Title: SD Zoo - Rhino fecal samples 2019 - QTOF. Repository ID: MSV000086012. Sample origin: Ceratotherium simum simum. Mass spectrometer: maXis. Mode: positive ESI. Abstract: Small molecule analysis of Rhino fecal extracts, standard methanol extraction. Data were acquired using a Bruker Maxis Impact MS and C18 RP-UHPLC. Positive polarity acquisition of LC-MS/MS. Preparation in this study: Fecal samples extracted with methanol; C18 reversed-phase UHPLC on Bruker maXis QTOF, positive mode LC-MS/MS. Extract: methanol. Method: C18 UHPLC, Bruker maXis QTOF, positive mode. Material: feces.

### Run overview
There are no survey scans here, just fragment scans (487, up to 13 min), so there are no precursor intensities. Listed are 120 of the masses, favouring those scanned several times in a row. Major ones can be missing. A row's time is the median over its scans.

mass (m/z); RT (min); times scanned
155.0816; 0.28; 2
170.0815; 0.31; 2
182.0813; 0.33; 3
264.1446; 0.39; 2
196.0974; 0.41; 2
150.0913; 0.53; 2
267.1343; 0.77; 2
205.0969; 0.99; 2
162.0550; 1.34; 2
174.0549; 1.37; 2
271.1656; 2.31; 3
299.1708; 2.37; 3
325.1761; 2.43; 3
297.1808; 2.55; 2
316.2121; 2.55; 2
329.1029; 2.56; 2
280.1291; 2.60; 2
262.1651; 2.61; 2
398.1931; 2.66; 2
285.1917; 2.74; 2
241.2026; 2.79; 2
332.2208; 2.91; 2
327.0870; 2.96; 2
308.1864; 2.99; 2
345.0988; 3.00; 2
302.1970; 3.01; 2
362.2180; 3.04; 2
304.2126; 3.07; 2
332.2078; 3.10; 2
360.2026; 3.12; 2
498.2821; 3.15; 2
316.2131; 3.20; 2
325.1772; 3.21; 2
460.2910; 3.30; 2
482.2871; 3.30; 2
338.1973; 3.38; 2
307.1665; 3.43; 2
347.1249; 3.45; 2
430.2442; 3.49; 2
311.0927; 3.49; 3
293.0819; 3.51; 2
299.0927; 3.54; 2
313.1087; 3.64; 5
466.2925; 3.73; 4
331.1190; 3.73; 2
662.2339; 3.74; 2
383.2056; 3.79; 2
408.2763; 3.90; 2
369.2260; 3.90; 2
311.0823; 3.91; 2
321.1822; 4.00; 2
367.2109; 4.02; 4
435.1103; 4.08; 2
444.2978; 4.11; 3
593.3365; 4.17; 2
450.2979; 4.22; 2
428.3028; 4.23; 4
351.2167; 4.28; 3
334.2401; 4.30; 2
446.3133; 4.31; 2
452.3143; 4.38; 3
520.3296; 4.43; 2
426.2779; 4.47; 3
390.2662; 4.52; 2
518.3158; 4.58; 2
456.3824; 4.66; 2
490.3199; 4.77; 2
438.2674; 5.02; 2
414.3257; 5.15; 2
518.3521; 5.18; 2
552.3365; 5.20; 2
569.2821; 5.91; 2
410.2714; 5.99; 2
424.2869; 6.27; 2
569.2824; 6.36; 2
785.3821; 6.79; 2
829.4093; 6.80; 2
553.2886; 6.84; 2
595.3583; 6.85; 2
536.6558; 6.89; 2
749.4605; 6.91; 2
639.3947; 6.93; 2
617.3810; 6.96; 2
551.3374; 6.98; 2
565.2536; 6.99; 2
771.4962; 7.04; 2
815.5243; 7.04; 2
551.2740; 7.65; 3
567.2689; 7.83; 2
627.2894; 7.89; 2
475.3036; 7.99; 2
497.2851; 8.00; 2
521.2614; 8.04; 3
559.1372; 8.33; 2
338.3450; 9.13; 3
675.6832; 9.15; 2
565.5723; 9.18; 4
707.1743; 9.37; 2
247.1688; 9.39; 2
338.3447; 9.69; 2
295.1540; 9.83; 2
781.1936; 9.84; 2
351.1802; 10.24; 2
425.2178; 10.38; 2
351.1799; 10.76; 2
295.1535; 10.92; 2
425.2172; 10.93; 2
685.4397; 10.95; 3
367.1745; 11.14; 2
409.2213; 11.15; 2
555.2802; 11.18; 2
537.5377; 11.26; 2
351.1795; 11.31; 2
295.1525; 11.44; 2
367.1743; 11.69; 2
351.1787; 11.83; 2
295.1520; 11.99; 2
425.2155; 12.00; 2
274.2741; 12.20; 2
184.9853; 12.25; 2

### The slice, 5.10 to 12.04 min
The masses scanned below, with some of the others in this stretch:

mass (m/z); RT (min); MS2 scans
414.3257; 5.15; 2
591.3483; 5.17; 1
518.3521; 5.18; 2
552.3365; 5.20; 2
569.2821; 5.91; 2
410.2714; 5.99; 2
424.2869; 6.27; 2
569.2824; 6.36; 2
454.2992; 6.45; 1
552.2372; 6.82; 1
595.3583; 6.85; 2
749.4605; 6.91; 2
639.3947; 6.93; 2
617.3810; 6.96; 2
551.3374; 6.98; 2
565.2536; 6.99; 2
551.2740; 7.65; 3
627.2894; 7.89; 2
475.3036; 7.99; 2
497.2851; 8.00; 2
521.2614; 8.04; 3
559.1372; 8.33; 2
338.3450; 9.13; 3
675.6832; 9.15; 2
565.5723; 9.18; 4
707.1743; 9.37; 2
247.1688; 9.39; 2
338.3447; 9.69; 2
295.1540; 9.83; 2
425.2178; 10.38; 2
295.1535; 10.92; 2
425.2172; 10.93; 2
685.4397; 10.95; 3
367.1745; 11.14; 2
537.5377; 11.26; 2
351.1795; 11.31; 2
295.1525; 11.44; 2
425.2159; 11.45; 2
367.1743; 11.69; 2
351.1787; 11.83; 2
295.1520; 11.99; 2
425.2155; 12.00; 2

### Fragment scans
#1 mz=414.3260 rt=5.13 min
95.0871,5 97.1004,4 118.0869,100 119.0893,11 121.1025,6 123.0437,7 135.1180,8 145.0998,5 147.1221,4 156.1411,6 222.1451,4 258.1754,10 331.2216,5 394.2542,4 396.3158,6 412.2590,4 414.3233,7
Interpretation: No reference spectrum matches. No formula scored well. Low-mass fragments fit 135.1180 C10H15+, 121.1025 C9H13+, 118.0869 C5H12NO2+.

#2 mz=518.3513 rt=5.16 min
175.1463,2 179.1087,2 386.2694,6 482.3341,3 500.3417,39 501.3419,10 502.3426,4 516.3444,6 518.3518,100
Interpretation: Tentative composition C30H48NO6+. (p = 0.51).
Peaks:
518.3518 = C30H48NO6+ precursor
500.3417 = C30H46NO5+ loss of H2O
386.2694 = C24H36NO3+

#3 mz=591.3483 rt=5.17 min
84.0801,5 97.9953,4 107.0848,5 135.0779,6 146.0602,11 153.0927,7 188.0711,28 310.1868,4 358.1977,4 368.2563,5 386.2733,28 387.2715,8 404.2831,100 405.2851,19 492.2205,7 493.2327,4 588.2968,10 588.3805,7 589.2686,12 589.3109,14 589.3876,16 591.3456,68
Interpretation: Tentative composition C35H47N2O6+. This scan alone may not settle the call. (p = 0.73).
Peaks:
591.3456 = C35H47N2O6+ precursor
493.2327 = C28H33N2O6+ loss of C7H14
188.0711 = C11H10NO2+
153.0927 = C9H13O2+
146.0602 = C9H8NO+
135.0779 = C4H11N2O3+
107.0848 = C8H11+
84.0801 = C5H10N+

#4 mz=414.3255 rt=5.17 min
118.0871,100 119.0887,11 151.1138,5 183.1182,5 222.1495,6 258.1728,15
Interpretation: The ion is C23H44NO5+. This scan alone may not settle the call. (p = 0.92).
Candidates for C23H43NO5 [M+H]+, with the chance of each:
18-[[(1S)-1-carboxybutyl]amino]-18-oxooctadecanoic acid, CCCC(NC(=O)CCCCCCCCCCCCCCCCC(=O)O)C(=O)O: 13%
none of these: 87%
Peaks:
222.1495 = C13H20NO2+
183.1182 = C14H15+
118.0871 = C5H12NO2+

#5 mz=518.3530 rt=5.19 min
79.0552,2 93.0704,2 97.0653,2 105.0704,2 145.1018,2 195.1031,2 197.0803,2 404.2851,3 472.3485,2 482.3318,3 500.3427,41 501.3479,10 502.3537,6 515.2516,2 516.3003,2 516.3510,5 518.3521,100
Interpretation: Tentative composition C30H48NO6+. This scan alone may not settle the call.

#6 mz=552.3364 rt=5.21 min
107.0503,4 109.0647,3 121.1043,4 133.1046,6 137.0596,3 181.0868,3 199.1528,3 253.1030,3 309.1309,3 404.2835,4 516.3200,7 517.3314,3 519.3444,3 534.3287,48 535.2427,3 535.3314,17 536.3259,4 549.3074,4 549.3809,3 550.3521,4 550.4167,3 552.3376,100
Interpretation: Tentative composition C33H46NO6+. This scan alone may not settle the call.

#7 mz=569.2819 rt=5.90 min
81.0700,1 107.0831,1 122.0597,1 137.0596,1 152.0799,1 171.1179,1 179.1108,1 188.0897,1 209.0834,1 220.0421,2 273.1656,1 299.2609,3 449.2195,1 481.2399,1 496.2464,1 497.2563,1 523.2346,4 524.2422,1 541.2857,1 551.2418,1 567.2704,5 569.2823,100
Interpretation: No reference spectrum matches. No formula scored well. Losses from the precursor: CO to 541.2857. Low-mass fragments fit 171.1179 C13H15+, 81.0700 C6H9+.

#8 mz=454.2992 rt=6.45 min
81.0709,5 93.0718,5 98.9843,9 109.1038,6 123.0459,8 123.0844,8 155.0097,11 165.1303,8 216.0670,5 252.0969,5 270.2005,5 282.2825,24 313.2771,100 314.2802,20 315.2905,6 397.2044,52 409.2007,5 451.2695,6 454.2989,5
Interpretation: Tentative composition C28H40NO4+. This scan alone may not settle the call.

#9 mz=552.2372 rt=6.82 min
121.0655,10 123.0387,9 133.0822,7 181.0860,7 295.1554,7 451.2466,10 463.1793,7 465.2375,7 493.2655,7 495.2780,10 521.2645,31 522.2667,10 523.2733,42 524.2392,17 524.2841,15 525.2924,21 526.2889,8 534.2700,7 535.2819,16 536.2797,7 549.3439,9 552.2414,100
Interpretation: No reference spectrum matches. No formula scored well. Losses from the precursor: CO to 524.2392.

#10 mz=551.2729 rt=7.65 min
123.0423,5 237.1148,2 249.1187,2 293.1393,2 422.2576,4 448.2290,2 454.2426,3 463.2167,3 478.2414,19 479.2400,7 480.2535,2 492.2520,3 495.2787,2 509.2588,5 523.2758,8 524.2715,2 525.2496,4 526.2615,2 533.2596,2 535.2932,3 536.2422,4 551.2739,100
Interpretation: Best formula C28H32F2N8O2 as [M+H]+; not identified further.
Peaks:
551.2739 = C28H33F2N8O2+ precursor
533.2596 = C28H31F2N8O+ loss of H2O
525.2496 = C26H31F2N8O2+ loss of C2H2
523.2758 = C27H33F2N8O+ loss of CO
509.2588 = C26H31F2N8O+ loss of C2H2O
495.2787 = C26H33F2N8+ loss of C2O2
492.2520 = C26H31FN7O2+ loss of C2H2FN
479.2400 = C26H29F2N6O+ loss of C2H4N2O
478.2414 = C27H30F2N5O+ loss of CH3N3O
463.2167 = C24H25F2N8+ loss of C4H8O2
454.2426 = C25H30F2N5O+ loss of C3H3N3O
249.1187 = C14H15F2N2+

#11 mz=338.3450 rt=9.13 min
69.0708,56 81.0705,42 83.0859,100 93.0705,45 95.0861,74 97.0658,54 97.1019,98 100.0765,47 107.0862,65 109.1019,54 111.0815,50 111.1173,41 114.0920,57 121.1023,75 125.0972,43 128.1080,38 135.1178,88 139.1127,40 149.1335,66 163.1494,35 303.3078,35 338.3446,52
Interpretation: C22H43NO, seen as [M+H]+: FA 22:1 amide. Double-bond position and branching are not determined. Class: fatty acid amide.
Peaks:
338.3446 = C22H44NO+ precursor
163.1494 = C12H19+
149.1335 = C11H17+
139.1127 = C9H15O+
135.1178 = C10H15+
128.1080 = C7H14NO+
125.0972 = C8H13O+
121.1023 = C9H13+
114.0920 = C6H12NO+
111.1173 = C8H15+
111.0815 = C7H11O+
109.1019 = C8H13+
107.0862 = C8H11+
100.0765 = C5H10NO+
97.1019 = C7H13+
97.0658 = C6H9O+
95.0861 = C7H11+
93.0705 = C7H9+
83.0859 = C6H11+
81.0705 = C6H9+
69.0708 = C5H9+

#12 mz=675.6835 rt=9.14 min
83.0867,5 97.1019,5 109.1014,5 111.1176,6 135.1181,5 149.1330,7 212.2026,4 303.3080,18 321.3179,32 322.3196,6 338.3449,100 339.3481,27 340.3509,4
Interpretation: Comes out with scan 11, and the two masses fit one molecule, C22H43NO, as [M+H]+ there and [2M+H]+ here. So this ion is probably C44H87N2O2+.
Peaks:
338.3449 = C22H44NO+
321.3179 = C22H41O+
212.2026 = C13H26NO+
149.1330 = C11H17+
135.1181 = C10H15+
111.1176 = C8H15+
109.1014 = C8H13+
97.1019 = C7H13+
83.0867 = C6H11+

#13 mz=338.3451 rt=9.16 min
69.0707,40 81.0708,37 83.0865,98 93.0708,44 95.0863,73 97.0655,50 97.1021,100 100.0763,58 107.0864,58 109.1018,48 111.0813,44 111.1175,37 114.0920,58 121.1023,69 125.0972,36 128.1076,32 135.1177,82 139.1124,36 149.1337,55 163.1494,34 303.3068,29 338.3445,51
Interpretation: The ion is C22H44NO+. (p = 1.00). Class: Fatty Acyls.
Peaks:
338.3445 = C22H44NO+ precursor
303.3068 = C22H39+ loss of H2O + NH3
163.1494 = C12H19+
149.1337 = C11H17+
139.1124 = C9H15O+
135.1177 = C10H15+
128.1076 = C7H14NO+
125.0972 = C8H13O+
121.1023 = C9H13+
114.0920 = C6H12NO+
111.1175 = C8H15+
111.0813 = C7H11O+
109.1018 = C8H13+
107.0864 = C8H11+
100.0763 = C5H10NO+
97.1021 = C7H13+
97.0655 = C6H9O+
95.0863 = C7H11+
93.0708 = C7H9+
83.0865 = C6H11+
81.0708 = C6H9+
69.0707 = C5H9+

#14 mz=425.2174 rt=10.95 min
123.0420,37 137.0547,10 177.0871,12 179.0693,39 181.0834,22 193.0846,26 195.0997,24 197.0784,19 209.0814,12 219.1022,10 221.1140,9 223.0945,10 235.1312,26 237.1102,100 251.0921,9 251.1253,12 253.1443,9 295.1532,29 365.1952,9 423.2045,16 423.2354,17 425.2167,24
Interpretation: C20H34NaO8+; most likely C20H34O8 as [M+Na]+. No structure assigned. (p = 0.90).
Peaks:
425.2167 = C20H34NaO8+ precursor
253.1443 = C14H21O4+
251.1253 = C12H20NaO4+
237.1102 = C11H18NaO4+
223.0945 = C10H16NaO4+
221.1140 = C11H18NaO3+
219.1022 = C13H15O3+
209.0814 = C11H13O4+
197.0784 = C8H14NaO4+
195.0997 = C9H16NaO3+
181.0834 = C8H14NaO3+
123.0420 = C5H8NaO2+

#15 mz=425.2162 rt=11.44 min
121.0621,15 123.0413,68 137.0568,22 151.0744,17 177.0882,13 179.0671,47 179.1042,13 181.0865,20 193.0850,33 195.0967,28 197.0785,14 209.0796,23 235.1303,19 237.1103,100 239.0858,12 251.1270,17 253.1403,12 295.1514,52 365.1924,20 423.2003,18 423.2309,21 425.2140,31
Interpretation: C20H34NaO8+; most likely C20H34O8 as [M+Na]+. No structure assigned. (p = 0.91).
Peaks:
425.2140 = C20H34NaO8+ precursor
365.1924 = C18H30NaO6+ loss of C2H4O2
295.1514 = C14H24NaO5+
253.1403 = C12H22NaO4+
237.1103 = C11H18NaO4+
235.1303 = C12H20NaO3+
197.0785 = C8H14NaO4+
181.0865 = C10H13O3+
179.1042 = C9H16NaO2+
179.0671 = C8H12NaO3+
177.0882 = C9H14NaO2+
137.0568 = C6H10NaO2+
123.0413 = C5H8NaO2+
121.0621 = C6H10NaO+

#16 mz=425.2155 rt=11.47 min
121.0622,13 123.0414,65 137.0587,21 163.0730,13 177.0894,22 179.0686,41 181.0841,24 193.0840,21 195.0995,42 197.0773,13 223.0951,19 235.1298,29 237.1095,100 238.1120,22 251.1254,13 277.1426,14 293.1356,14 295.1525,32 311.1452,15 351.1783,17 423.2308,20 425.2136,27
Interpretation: C20H34NaO8+; most likely C20H34O8 as [M+Na]+. No structure assigned. (p = 0.90).
Peaks:
425.2136 = C20H34NaO8+ precursor
311.1452 = C14H24NaO6+
293.1356 = C14H22NaO5+
277.1426 = C14H22NaO4+
251.1254 = C12H20NaO4+
237.1095 = C11H18NaO4+
235.1298 = C12H20NaO3+
197.0773 = C8H14NaO4+
195.0995 = C9H16NaO3+
193.0840 = C9H14NaO3+
181.0841 = C8H14NaO3+
179.0686 = C8H12NaO3+
177.0894 = C9H14NaO2+
163.0730 = C8H12NaO2+
123.0414 = C5H8NaO2+
121.0622 = C6H10NaO+

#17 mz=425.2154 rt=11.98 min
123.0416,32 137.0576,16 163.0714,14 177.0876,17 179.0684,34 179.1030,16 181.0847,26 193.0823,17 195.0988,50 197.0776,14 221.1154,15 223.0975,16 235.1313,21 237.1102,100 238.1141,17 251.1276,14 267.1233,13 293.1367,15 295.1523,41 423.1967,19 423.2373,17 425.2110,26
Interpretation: C20H34NaO8+; most likely C20H34O8 as [M+Na]+. No structure assigned. (p = 0.90).
Peaks:
425.2110 = C20H34NaO8+ precursor
293.1367 = C14H22NaO5+
267.1233 = C14H19O5+
237.1102 = C11H18NaO4+
223.0975 = C12H15O4+
221.1154 = C11H18NaO3+
197.0776 = C8H14NaO4+
195.0988 = C9H16NaO3+
193.0823 = C9H14NaO3+
179.1030 = C9H16NaO2+
179.0684 = C8H12NaO3+
177.0876 = C9H14NaO2+
137.0576 = C6H10NaO2+
123.0416 = C5H8NaO2+

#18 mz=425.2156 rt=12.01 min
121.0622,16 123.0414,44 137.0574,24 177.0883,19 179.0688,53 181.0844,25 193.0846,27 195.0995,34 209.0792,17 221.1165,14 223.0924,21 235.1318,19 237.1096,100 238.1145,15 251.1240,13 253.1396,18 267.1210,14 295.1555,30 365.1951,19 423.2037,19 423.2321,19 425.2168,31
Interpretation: C20H34NaO8+; most likely C20H34O8 as [M+Na]+. No structure assigned. (p = 0.90).
Peaks:
425.2168 = C20H34NaO8+ precursor
365.1951 = C18H30NaO6+ loss of C2H4O2
295.1555 = C16H23O5+
253.1396 = C12H22NaO4+
251.1240 = C12H20NaO4+
237.1096 = C11H18NaO4+
223.0924 = C10H16NaO4+
209.0792 = C9H14NaO4+
195.0995 = C9H16NaO3+
181.0844 = C8H14NaO3+
179.0688 = C8H12NaO3+
177.0883 = C9H14NaO2+
137.0574 = C6H10NaO2+
123.0414 = C5H8NaO2+
121.0622 = C6H10NaO+

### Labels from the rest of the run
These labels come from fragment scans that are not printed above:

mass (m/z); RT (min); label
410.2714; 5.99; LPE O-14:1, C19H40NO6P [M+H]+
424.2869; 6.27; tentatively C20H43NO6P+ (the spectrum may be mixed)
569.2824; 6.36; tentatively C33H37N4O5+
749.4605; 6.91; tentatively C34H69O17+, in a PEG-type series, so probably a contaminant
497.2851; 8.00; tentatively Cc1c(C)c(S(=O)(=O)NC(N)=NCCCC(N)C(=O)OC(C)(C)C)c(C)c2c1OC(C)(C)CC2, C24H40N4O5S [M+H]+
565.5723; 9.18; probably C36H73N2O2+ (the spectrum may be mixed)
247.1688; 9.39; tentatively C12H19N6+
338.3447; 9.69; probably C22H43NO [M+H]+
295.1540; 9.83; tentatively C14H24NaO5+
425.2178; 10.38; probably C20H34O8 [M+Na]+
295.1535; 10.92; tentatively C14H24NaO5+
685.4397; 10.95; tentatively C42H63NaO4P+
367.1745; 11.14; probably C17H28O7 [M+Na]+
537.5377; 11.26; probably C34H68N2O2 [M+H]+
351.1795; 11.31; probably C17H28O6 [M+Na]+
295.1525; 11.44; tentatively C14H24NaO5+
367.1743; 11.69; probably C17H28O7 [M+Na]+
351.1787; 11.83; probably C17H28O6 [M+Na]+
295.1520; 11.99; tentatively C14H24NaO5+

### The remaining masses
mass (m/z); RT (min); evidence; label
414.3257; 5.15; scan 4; probably C23H44NO5+
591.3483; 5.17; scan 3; tentatively C35H47N2O6+
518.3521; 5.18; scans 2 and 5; tentatively C30H48NO6+
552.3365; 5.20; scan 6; tentatively C33H46NO6+
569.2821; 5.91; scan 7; no label
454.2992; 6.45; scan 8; tentatively C28H40NO4+
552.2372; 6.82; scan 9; no label
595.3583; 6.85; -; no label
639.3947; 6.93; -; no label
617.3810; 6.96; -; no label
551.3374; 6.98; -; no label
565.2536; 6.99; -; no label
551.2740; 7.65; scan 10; probably C28H32F2N8O2 [M+H]+
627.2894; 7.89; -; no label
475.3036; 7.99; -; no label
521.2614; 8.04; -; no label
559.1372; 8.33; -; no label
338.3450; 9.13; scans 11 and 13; putatively FA 22:1 amide, C22H43NO [M+H]+, usually a lab contaminant
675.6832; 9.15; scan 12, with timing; probably [2M+H]+ of the molecule that gives 338.3450 (putatively FA 22:1 amide), usually a lab contaminant
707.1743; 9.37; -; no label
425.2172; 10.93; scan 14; probably C20H34O8 [M+Na]+
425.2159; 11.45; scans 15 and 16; probably C20H34O8 [M+Na]+
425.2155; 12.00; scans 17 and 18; probably C20H34O8 [M+Na]+

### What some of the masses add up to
- At 9.13 min, 2 masses probably come from one molecule, putatively FA 22:1 amide (C22H43NO), usually a lab contaminant: 338.3450 [M+H]+ and 675.6832 [2M+H]+.